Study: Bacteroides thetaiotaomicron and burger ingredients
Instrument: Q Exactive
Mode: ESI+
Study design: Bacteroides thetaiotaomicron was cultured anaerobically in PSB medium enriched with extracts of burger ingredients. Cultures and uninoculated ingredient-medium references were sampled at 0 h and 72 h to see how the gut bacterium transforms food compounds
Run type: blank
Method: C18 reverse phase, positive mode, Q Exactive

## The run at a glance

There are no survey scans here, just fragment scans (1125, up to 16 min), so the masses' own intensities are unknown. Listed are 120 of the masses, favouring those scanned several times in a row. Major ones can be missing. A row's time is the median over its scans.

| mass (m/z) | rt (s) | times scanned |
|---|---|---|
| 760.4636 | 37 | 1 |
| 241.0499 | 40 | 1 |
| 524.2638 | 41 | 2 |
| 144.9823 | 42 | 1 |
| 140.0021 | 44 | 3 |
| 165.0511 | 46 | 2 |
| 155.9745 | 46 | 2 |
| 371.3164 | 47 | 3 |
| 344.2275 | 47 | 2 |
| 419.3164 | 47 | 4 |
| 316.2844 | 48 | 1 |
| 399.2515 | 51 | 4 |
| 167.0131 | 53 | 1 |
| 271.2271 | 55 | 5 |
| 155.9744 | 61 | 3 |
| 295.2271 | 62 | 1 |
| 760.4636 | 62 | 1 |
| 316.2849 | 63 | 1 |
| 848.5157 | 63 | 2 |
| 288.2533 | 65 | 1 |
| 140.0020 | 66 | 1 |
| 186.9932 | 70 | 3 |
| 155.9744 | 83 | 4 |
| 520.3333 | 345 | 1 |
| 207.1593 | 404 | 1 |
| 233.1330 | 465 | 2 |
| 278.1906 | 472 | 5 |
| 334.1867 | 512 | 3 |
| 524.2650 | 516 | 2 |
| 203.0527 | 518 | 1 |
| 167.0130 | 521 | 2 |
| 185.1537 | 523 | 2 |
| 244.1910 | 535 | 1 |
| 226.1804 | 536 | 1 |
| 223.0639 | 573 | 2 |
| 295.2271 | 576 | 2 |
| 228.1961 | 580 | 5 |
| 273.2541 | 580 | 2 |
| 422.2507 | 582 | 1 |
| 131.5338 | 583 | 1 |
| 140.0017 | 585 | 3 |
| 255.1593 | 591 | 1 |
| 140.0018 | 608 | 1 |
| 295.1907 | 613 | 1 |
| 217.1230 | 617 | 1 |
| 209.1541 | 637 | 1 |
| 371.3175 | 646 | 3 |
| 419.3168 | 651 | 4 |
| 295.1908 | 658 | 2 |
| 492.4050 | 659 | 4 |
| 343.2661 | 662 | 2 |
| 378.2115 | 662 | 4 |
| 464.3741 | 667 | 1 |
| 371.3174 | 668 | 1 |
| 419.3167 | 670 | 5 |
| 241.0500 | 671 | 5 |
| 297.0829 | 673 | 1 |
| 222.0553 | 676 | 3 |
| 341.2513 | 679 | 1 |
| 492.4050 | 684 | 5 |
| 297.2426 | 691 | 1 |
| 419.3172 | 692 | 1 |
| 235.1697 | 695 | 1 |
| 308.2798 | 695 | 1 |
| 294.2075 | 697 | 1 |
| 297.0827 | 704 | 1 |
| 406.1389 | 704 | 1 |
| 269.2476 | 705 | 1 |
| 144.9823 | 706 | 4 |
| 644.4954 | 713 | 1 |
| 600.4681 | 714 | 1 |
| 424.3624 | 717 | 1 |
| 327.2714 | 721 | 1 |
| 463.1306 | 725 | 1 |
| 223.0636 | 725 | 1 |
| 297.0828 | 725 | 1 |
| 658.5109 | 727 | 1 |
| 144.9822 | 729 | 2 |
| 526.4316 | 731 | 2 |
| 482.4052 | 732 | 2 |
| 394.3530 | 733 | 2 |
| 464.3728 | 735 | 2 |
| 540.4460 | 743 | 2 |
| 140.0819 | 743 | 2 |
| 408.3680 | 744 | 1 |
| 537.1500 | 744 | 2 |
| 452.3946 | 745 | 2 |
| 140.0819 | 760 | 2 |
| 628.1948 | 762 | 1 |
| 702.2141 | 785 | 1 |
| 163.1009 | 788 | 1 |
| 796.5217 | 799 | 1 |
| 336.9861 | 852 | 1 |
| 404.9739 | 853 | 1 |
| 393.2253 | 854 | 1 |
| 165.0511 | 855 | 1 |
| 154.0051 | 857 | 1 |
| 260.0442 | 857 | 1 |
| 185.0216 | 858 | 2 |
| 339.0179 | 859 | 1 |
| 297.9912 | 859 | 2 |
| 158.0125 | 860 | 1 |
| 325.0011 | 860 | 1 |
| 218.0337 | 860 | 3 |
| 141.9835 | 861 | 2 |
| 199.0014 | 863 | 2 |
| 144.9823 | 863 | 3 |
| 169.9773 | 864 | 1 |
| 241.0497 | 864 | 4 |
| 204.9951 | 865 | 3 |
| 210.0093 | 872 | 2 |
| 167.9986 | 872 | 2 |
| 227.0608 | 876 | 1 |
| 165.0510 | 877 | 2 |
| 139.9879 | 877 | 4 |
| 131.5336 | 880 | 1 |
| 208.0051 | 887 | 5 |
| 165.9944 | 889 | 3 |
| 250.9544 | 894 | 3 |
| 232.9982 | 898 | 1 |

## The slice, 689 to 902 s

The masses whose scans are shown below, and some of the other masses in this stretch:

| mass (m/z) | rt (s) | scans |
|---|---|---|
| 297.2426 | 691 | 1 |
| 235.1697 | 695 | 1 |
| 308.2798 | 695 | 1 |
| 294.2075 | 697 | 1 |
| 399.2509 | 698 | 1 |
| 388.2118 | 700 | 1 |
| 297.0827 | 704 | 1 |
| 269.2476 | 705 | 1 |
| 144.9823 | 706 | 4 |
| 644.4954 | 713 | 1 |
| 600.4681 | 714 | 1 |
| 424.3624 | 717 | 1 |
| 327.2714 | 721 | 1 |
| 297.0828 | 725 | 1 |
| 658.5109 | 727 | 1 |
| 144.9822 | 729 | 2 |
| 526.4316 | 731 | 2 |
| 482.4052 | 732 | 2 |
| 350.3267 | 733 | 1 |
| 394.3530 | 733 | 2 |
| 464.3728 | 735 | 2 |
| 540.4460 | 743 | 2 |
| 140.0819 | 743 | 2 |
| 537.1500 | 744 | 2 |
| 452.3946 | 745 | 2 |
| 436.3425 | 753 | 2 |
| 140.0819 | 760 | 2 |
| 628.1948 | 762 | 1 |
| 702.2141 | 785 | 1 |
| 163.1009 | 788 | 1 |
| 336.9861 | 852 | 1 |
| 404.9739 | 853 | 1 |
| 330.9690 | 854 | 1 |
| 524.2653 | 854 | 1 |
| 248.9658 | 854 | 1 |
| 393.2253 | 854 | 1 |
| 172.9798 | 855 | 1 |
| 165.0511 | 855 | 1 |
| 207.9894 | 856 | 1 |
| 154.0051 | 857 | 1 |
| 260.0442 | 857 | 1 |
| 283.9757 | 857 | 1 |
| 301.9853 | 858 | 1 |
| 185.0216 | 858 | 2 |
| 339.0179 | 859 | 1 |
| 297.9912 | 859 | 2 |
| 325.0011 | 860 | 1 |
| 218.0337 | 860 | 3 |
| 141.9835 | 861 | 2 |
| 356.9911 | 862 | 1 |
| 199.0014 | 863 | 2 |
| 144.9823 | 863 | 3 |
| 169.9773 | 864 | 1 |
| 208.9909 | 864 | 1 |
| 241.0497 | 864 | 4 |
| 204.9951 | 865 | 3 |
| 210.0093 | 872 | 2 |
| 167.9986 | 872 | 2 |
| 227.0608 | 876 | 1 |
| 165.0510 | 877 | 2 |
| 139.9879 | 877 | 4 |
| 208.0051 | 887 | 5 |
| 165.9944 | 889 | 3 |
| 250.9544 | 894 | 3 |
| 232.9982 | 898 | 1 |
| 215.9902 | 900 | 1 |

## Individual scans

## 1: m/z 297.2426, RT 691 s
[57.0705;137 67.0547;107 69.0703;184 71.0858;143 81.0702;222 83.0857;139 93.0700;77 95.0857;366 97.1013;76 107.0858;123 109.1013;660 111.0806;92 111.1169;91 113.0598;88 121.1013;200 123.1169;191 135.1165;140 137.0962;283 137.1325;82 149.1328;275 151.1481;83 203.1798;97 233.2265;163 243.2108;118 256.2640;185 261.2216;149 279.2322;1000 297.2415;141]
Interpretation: Composition C18H33O3+; not identified further. Estimated probability 1.00.
Peak formulas, by exact mass: m/z 57.0705 C4H9+; m/z 67.0547 C5H7+; m/z 69.0703 C5H9+; m/z 71.0858 C5H11+; m/z 81.0702 C6H9+; m/z 83.0857 C6H11+; m/z 93.0700 C7H9+; m/z 95.0857 C7H11+; m/z 97.1013 C7H13+; m/z 107.0858 C8H11+ loss of C10H22O3; m/z 109.1013 C8H13+ loss of C10H20O3; m/z 111.0806 C7H11O+ loss of C11H22O2; m/z 111.1169 C8H15+ loss of C10H18O3; m/z 113.0598 C6H9O2+ loss of C12H24O; m/z 121.1013 C9H13+ loss of C9H20O3; m/z 123.1169 C9H15+ loss of C9H18O3; m/z 135.1165 C10H15+ loss of C8H18O3; m/z 137.0962 C9H13O+ loss of C9H20O2; m/z 137.1325 C10H17+ loss of C8H16O3; m/z 149.1328 C11H17+ loss of C7H16O3; m/z 151.1481 C11H19+ loss of C7H14O3; m/z 203.1798 C15H23+; m/z 233.2265 C17H29+ loss of CH2O2 + H2O; m/z 243.2108 C18H27+ loss of 3 H2O; m/z 261.2216 C18H29O+ loss of 2 H2O; m/z 279.2322 C18H31O2+ loss of H2O; m/z 297.2415 C18H33O3+ (precursor)

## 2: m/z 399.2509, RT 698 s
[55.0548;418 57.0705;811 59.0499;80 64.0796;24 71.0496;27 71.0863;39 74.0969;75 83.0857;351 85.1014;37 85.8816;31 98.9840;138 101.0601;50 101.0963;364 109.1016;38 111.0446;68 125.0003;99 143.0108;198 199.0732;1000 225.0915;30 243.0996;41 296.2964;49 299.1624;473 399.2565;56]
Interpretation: Tri(butoxyethyl)phosphate, CCCCOCCOP(=O)(OCCOCCCC)OCCOCCCC; C18H39O7P, [M+H]+. No standard was run. Estimated probability 0.97. Class: Organic phosphoric acids and derivatives.
Ranked candidates for C18H39O7P [M+H]+: Tri(butoxyethyl)phosphate, CCCCOCCOP(=O)(OCCOCCCC)OCCOCCCC (97%); not listed (3%)
Peak formulas, by exact mass: m/z 55.0548 C4H7+; m/z 57.0705 C4H9+ (piece *CCCC); m/z 59.0499 C3H7O+; m/z 83.0857 C6H11+; m/z 98.9840 H4O4P+; m/z 101.0601 C5H9O2+; m/z 101.0963 C6H13O+ (piece *CCOCCCC); m/z 111.0446 C6H7O2+; m/z 125.0003 C2H6O4P+; m/z 143.0108 C2H8O5P+; m/z 199.0732 C6H16O5P+; m/z 243.0996 C8H20O6P+ loss of C10H20O; m/z 299.1624 C12H28O6P+ (piece *OP(=O)(OCCOCCCC)OCCOCCCC)

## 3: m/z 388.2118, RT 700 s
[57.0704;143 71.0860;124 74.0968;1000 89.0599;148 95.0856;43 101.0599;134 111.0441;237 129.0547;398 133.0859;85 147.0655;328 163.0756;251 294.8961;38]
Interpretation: Ion formula probably C22H30NO5+. Estimated probability 0.66.
Peak formulas, by exact mass: m/z 57.0704 C4H9+; m/z 71.0860 C5H11+; m/z 74.0968 C4H12N+; m/z 95.0856 C7H11+; m/z 101.0599 C5H9O2+; m/z 111.0441 C6H7O2+; m/z 129.0547 C6H9O3+; m/z 147.0655 C6H11O4+; m/z 163.0756 C10H11O2+

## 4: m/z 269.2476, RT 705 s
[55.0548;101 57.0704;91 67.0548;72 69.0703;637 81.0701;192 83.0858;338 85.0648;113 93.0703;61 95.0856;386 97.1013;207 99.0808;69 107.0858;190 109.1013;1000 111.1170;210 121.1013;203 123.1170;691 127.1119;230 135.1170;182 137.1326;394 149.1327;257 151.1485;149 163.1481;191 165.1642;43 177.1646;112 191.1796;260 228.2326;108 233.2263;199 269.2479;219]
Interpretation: C17H33O2+; most likely C17H32O2 as [M+H]+. No structure assigned. Estimated probability 0.86.
Ranked candidates for C17H32O2 [M+H]+: CC(O)CC1C(C)(O)CCC2C(C)(C)CCCC21C (16%); not listed (84%)
Peak formulas, by exact mass: m/z 55.0548 C4H7+; m/z 57.0704 C4H9+; m/z 67.0548 C5H7+; m/z 69.0703 C5H9+; m/z 81.0701 C6H9+ loss of C11H24O2; m/z 83.0858 C6H11+ loss of C11H22O2; m/z 85.0648 C5H9O+ loss of C12H24O; m/z 93.0703 C7H9+; m/z 95.0856 C7H11+ loss of C10H22O2; m/z 97.1013 C7H13+ loss of C10H20O2; m/z 99.0808 C6H11O+ loss of C11H22O; m/z 107.0858 C8H11+; m/z 109.1013 C8H13+ loss of C9H20O2; m/z 111.1170 C8H15+ loss of C9H18O2; m/z 121.1013 C9H13+; m/z 123.1170 C9H15+ loss of C8H18O2; m/z 127.1119 C8H15O+ loss of C9H18O; m/z 135.1170 C10H15+; m/z 137.1326 C10H17+ loss of C7H16O2; m/z 151.1485 C11H19+ loss of C6H14O2; m/z 165.1642 C12H21+ loss of C5H12O2; m/z 191.1796 C14H23+; m/z 233.2263 C17H29+ loss of 2 H2O; m/z 269.2479 C17H33O2+ (precursor)

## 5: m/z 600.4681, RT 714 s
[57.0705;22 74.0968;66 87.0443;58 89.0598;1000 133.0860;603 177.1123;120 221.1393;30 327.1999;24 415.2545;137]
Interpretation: Likely Polidocanol, CCCCCCCCCCCCOCCOCCOCCOCCOCCOCCOCCOCCOCCO or a close isomer (C30H62O10, [M+NH4]+). Estimated probability 0.87. Class: Organooxygen compounds.
Peak formulas, by exact mass: m/z 87.0443 C4H7O2+; m/z 89.0598 C4H9O2+; m/z 133.0860 C6H13O3+; m/z 177.1123 C8H17O4+; m/z 415.2545 C18H39O10+ loss of C12H27N

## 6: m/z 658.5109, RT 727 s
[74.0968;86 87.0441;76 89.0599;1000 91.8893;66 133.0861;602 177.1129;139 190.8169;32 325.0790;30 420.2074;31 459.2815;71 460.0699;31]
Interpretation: C33H72NO11+; most likely C33H68O11 as [M+NH4]+. No structure assigned. Estimated probability 0.78.
Ranked candidates for C33H68O11 [M+NH4]+: C13-Alcohol-10-ethoxylate, CCCCCCCCCCCCCOCCOCCOCCOCCOCCOCCOCCOCCOCCOCCO (23%); CCCCCCCCCCCC(C)OCCOCCOCCOCCOCCOCCOCCOCCOCCOCCO (20%); CC(C)CCCCCCCCCCOCCOCCOCCOCCOCCOCCOCCOCCOCCOCCO (5%); not listed (52%)
Peak formulas, by exact mass: m/z 87.0441 C4H7O2+; m/z 89.0599 C4H9O2+; m/z 133.0861 C6H13O3+; m/z 177.1129 C8H17O4+; m/z 459.2815 C20H43O11+ loss of C13H29N

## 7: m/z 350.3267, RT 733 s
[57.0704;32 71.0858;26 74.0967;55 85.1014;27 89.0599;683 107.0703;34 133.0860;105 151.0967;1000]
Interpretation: [M+NH4]+ of C19H40O4; a weak lead is 2-[2-(2-tridecoxyethoxy)ethoxy]ethanol, CCCCCCCCCCCCCOCCOCCOCCO or something close to it. Estimated probability 0.66. Class: Organooxygen compounds.
Peak formulas, by exact mass: m/z 151.0967 C6H15O4+ loss of C13H29N

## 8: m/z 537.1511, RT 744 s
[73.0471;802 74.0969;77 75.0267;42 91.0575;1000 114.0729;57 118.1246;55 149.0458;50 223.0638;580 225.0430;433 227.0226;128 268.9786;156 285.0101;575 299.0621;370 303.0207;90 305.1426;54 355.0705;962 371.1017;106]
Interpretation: Reads as siloxane background ion. Estimated probability 0.95.

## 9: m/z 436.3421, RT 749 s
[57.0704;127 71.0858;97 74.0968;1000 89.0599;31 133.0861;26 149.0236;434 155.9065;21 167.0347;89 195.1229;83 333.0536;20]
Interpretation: Ion formula probably C26H46NO4+. This spectrum alone may not be enough to confirm it. Estimated probability 0.77.
Peak formulas, by exact mass: m/z 57.0704 C4H9+; m/z 71.0858 C5H11+; m/z 149.0236 C8H5O3+; m/z 167.0347 C8H7O4+

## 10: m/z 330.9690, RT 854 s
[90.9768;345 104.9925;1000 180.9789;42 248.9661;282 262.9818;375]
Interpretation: Reads as inorganic or metal-containing ion. Estimated probability 0.65.

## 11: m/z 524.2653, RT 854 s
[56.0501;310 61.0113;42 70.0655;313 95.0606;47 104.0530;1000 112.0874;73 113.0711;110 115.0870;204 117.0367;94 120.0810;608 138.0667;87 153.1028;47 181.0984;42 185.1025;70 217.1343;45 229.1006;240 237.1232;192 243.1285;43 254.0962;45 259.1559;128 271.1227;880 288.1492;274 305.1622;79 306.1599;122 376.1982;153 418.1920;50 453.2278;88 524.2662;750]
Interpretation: [M+H]+ of C23H37N7O5S; a weak lead is Met-Arg-Phe-Ala acetate salt, CSCCC(N)C(=O)NC(CCCN=C(N)N)C(=O)NC(Cc1ccccc1)C(=O)NC(C)C(=O)O or something close to it. Estimated probability 0.52. Class: Polypeptides.
Ranked candidates for C23H37N7O5S [M+H]+: Met-Arg-Phe-Ala acetate salt, CSCCC(N)C(=O)NC(CCCN=C(N)N)C(=O)NC(Cc1ccccc1)C(=O)NC(C)C(=O)O (13%); not listed (87%)
Peak formulas, by exact mass: m/z 56.0501 C3H6N+; m/z 61.0113 C2H5S+; m/z 70.0655 C4H8N+; m/z 95.0606 C5H7N2+; m/z 104.0530 C4H10NS+; m/z 112.0874 C5H10N3+; m/z 113.0711 C5H9N2O+; m/z 115.0870 C5H11N2O+; m/z 117.0367 C5H9OS+; m/z 120.0810 C8H10N+; m/z 138.0667 C6H8N3O+; m/z 153.1028 C8H13N2O+; m/z 181.0984 C9H13N2O2+; m/z 217.1343 C13H17N2O+; m/z 237.1232 C12H17N2O3+; m/z 243.1285 C10H19N4OS+; m/z 259.1559 C14H19N4O+; m/z 305.1622 C15H21N4O3+; m/z 306.1599 C11H24N5O3S+; m/z 376.1982 C18H26N5O4+ loss of C5H12N2OS; m/z 418.1920 C20H28N5O3S+ loss of C3H10N2O2; m/z 453.2278 C20H33N6O4S+ loss of C3H5NO; m/z 524.2662 C23H38N7O5S+ (precursor)

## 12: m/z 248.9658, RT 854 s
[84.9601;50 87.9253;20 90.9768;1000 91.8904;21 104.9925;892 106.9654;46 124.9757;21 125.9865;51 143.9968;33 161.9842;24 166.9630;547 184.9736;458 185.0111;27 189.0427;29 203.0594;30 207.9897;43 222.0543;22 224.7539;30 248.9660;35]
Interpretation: Reads as inorganic or metal-containing ion. Estimated probability 0.80.

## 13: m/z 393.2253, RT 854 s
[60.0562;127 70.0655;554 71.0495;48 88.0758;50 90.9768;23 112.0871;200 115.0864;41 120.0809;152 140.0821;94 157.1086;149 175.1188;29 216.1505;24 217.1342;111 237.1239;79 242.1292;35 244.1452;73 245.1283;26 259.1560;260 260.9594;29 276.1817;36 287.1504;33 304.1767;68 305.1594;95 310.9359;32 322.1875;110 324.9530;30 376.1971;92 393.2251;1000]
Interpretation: Likely CC(NC(=O)C(Cc1ccccc1)NC(=O)C(N)CCCN=C(N)N)C(=O)O or a close isomer (C18H28N6O4, [M+H]+). Estimated probability 0.71.
Peak formulas, by exact mass: m/z 70.0655 C4H8N+; m/z 71.0495 C4H7O+; m/z 88.0758 C4H10NO+; m/z 112.0871 C5H10N3+; m/z 115.0864 C5H11N2O+; m/z 120.0809 C8H10N+; m/z 140.0821 C6H10N3O+; m/z 157.1086 C6H13N4O+; m/z 175.1188 C6H15N4O2+; m/z 216.1505 C13H18N3+ loss of C5H11N3O4; m/z 217.1342 C13H17N2O+ loss of C5H12N4O3; m/z 237.1239 C12H17N2O3+ loss of C6H12N4O; m/z 242.1292 C14H16N3O+ loss of C4H13N3O3; m/z 244.1452 C14H18N3O+ loss of C4H11N3O3; m/z 245.1283 C14H17N2O2+ loss of C4H12N4O2; m/z 259.1560 C14H19N4O+ loss of C4H10N2O3; m/z 276.1817 C14H22N5O+ loss of C4H7NO3; m/z 287.1504 C15H19N4O2+ loss of C3H10N2O2; m/z 304.1767 C15H22N5O2+ loss of C3H7NO2; m/z 322.1875 C15H24N5O3+ loss of C3H5NO; m/z 376.1971 C18H26N5O4+ loss of NH3; m/z 393.2251 C18H29N6O4+ (precursor)

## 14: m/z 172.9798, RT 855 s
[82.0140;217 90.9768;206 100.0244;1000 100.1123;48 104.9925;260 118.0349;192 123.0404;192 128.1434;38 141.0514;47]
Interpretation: Probably not a sample metabolite as such: salt cluster ion, C3H4O4Na3+. A better scan would help confirm this. Estimated probability 0.95.

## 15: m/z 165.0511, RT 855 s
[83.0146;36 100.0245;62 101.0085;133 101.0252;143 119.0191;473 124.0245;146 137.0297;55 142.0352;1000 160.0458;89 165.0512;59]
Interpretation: Probably not a sample metabolite as such: magnesium adduct ion, MgC6H9N2O2+. Estimated probability 0.80.

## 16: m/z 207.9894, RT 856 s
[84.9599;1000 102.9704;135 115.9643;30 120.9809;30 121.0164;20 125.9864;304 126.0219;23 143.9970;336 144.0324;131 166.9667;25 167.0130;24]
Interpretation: Reads as inorganic or metal-containing ion. Estimated probability 0.80.

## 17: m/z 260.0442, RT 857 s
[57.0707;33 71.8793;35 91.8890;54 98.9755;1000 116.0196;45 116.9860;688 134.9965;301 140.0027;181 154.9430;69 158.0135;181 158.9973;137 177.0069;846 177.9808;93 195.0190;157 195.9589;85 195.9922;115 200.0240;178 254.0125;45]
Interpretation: Probably not a sample metabolite as such: calcium adduct ion, CaC8H14NO6+. Estimated probability 0.83.

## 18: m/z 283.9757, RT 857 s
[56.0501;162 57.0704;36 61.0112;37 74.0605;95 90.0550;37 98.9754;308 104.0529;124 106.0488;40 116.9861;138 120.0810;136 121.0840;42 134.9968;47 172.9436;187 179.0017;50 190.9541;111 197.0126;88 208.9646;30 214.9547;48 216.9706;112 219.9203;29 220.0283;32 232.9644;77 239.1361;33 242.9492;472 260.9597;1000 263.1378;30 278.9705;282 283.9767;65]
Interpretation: Reads as inorganic or metal-containing ion. Estimated probability 0.80.

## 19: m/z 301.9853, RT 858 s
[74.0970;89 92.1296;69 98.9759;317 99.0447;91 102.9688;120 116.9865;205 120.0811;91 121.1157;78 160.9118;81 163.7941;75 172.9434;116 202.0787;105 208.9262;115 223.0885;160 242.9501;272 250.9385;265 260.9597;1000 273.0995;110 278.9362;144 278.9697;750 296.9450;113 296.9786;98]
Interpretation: Reads as inorganic or metal-containing ion. Estimated probability 0.65.

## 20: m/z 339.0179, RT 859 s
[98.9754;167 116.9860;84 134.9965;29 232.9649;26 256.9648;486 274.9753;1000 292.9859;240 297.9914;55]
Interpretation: Reads as inorganic or metal-containing ion. Estimated probability 0.80.

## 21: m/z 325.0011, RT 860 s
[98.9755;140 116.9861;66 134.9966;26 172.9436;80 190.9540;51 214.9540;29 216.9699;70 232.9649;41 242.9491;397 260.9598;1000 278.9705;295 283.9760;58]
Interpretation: Reads as inorganic or metal-containing ion. Estimated probability 0.80.

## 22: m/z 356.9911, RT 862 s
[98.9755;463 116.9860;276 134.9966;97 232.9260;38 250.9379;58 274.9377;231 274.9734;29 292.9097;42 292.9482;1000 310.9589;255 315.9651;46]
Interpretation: Reads as inorganic or metal-containing ion. Estimated probability 0.65.

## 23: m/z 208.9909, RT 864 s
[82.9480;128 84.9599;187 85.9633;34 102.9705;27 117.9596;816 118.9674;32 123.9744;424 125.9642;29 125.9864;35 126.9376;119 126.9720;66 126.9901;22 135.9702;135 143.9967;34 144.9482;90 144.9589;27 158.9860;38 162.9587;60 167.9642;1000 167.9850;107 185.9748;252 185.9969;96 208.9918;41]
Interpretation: Reads as inorganic or metal-containing ion. Estimated probability 0.80.

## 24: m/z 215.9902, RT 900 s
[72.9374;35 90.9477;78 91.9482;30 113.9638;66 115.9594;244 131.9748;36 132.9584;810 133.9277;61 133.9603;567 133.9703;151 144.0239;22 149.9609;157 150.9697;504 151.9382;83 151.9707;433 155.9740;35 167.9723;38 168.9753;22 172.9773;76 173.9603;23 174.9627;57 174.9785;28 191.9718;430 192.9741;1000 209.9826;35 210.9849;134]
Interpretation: Reads as inorganic or metal-containing ion. Estimated probability 0.80.

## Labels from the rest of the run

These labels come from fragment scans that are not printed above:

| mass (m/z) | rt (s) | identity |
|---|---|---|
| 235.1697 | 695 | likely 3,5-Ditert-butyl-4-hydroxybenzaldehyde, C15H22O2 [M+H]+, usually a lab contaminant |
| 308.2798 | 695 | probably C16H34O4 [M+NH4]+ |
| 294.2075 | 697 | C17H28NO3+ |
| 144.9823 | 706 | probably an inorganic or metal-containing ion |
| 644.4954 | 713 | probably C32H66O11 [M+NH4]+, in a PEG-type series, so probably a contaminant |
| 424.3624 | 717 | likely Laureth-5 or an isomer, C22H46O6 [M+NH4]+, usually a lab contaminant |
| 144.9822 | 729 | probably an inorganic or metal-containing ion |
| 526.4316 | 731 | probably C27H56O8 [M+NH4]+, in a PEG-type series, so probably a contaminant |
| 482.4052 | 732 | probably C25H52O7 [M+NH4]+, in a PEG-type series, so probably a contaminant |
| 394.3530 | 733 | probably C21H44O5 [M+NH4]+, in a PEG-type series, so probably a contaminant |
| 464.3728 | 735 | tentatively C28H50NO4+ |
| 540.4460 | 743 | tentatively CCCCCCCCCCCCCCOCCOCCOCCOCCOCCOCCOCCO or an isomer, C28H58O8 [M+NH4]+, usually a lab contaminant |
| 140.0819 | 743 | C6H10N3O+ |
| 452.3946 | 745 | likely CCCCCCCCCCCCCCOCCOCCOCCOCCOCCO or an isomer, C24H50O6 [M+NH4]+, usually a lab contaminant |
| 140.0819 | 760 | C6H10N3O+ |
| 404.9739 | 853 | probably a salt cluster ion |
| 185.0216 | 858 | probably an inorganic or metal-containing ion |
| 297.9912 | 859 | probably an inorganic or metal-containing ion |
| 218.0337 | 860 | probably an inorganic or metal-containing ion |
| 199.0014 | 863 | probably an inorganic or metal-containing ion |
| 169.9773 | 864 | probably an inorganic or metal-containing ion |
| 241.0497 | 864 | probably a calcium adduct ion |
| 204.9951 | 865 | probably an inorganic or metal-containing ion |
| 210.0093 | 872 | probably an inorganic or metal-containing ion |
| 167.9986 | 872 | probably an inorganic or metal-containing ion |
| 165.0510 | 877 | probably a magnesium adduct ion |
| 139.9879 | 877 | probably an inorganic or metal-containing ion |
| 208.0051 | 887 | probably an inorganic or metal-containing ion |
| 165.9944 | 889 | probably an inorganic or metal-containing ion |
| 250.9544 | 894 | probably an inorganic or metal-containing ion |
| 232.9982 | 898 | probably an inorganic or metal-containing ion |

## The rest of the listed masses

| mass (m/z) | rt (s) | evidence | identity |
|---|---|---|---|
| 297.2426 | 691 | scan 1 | C18H33O3+ |
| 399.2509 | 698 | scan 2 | Tri(butoxyethyl)phosphate, C18H39O7P [M+H]+, usually a lab contaminant |
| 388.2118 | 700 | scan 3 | tentatively C22H30NO5+ |
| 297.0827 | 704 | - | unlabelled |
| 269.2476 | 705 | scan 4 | probably C17H32O2 [M+H]+ |
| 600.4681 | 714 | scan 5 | likely Polidocanol or an isomer, C30H62O10 [M+NH4]+, usually a lab contaminant |
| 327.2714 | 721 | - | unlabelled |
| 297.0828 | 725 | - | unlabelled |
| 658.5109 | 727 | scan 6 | probably C33H68O11 [M+NH4]+ |
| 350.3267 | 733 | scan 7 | tentatively 2-[2-(2-tridecoxyethoxy)ethoxy]ethanol or an isomer, C19H40O4 [M+NH4]+, usually a lab contaminant |
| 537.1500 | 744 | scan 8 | probably a siloxane background ion |
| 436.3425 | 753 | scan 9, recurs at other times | tentatively C26H46NO4+ (perhaps background, or a peak's tail) |
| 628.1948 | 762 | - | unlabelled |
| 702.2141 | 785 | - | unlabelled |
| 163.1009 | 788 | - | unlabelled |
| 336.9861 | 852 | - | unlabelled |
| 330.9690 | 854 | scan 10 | probably an inorganic or metal-containing ion |
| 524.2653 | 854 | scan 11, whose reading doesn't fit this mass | unlabelled |
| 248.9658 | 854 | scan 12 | probably an inorganic or metal-containing ion |
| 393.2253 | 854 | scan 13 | likely CC(NC(=O)C(Cc1ccccc1)NC(=O)C(N)CCCN=C(N)N)C(=O)O or an isomer, C18H28N6O4 [M+H]+ |
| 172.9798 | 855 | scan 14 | probably a salt cluster ion |
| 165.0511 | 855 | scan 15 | probably a magnesium adduct ion |
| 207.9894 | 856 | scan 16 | probably an inorganic or metal-containing ion |
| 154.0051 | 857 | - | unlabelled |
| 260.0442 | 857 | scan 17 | probably a calcium adduct ion |
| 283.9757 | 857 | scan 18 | probably an inorganic or metal-containing ion |
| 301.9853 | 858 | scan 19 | probably an inorganic or metal-containing ion |
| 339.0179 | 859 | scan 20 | probably an inorganic or metal-containing ion |
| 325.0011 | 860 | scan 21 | probably an inorganic or metal-containing ion |
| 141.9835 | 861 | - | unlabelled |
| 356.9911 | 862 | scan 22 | probably an inorganic or metal-containing ion |
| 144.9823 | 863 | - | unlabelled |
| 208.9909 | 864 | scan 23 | probably an inorganic or metal-containing ion |
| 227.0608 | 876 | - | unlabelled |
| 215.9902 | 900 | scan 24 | probably an inorganic or metal-containing ion |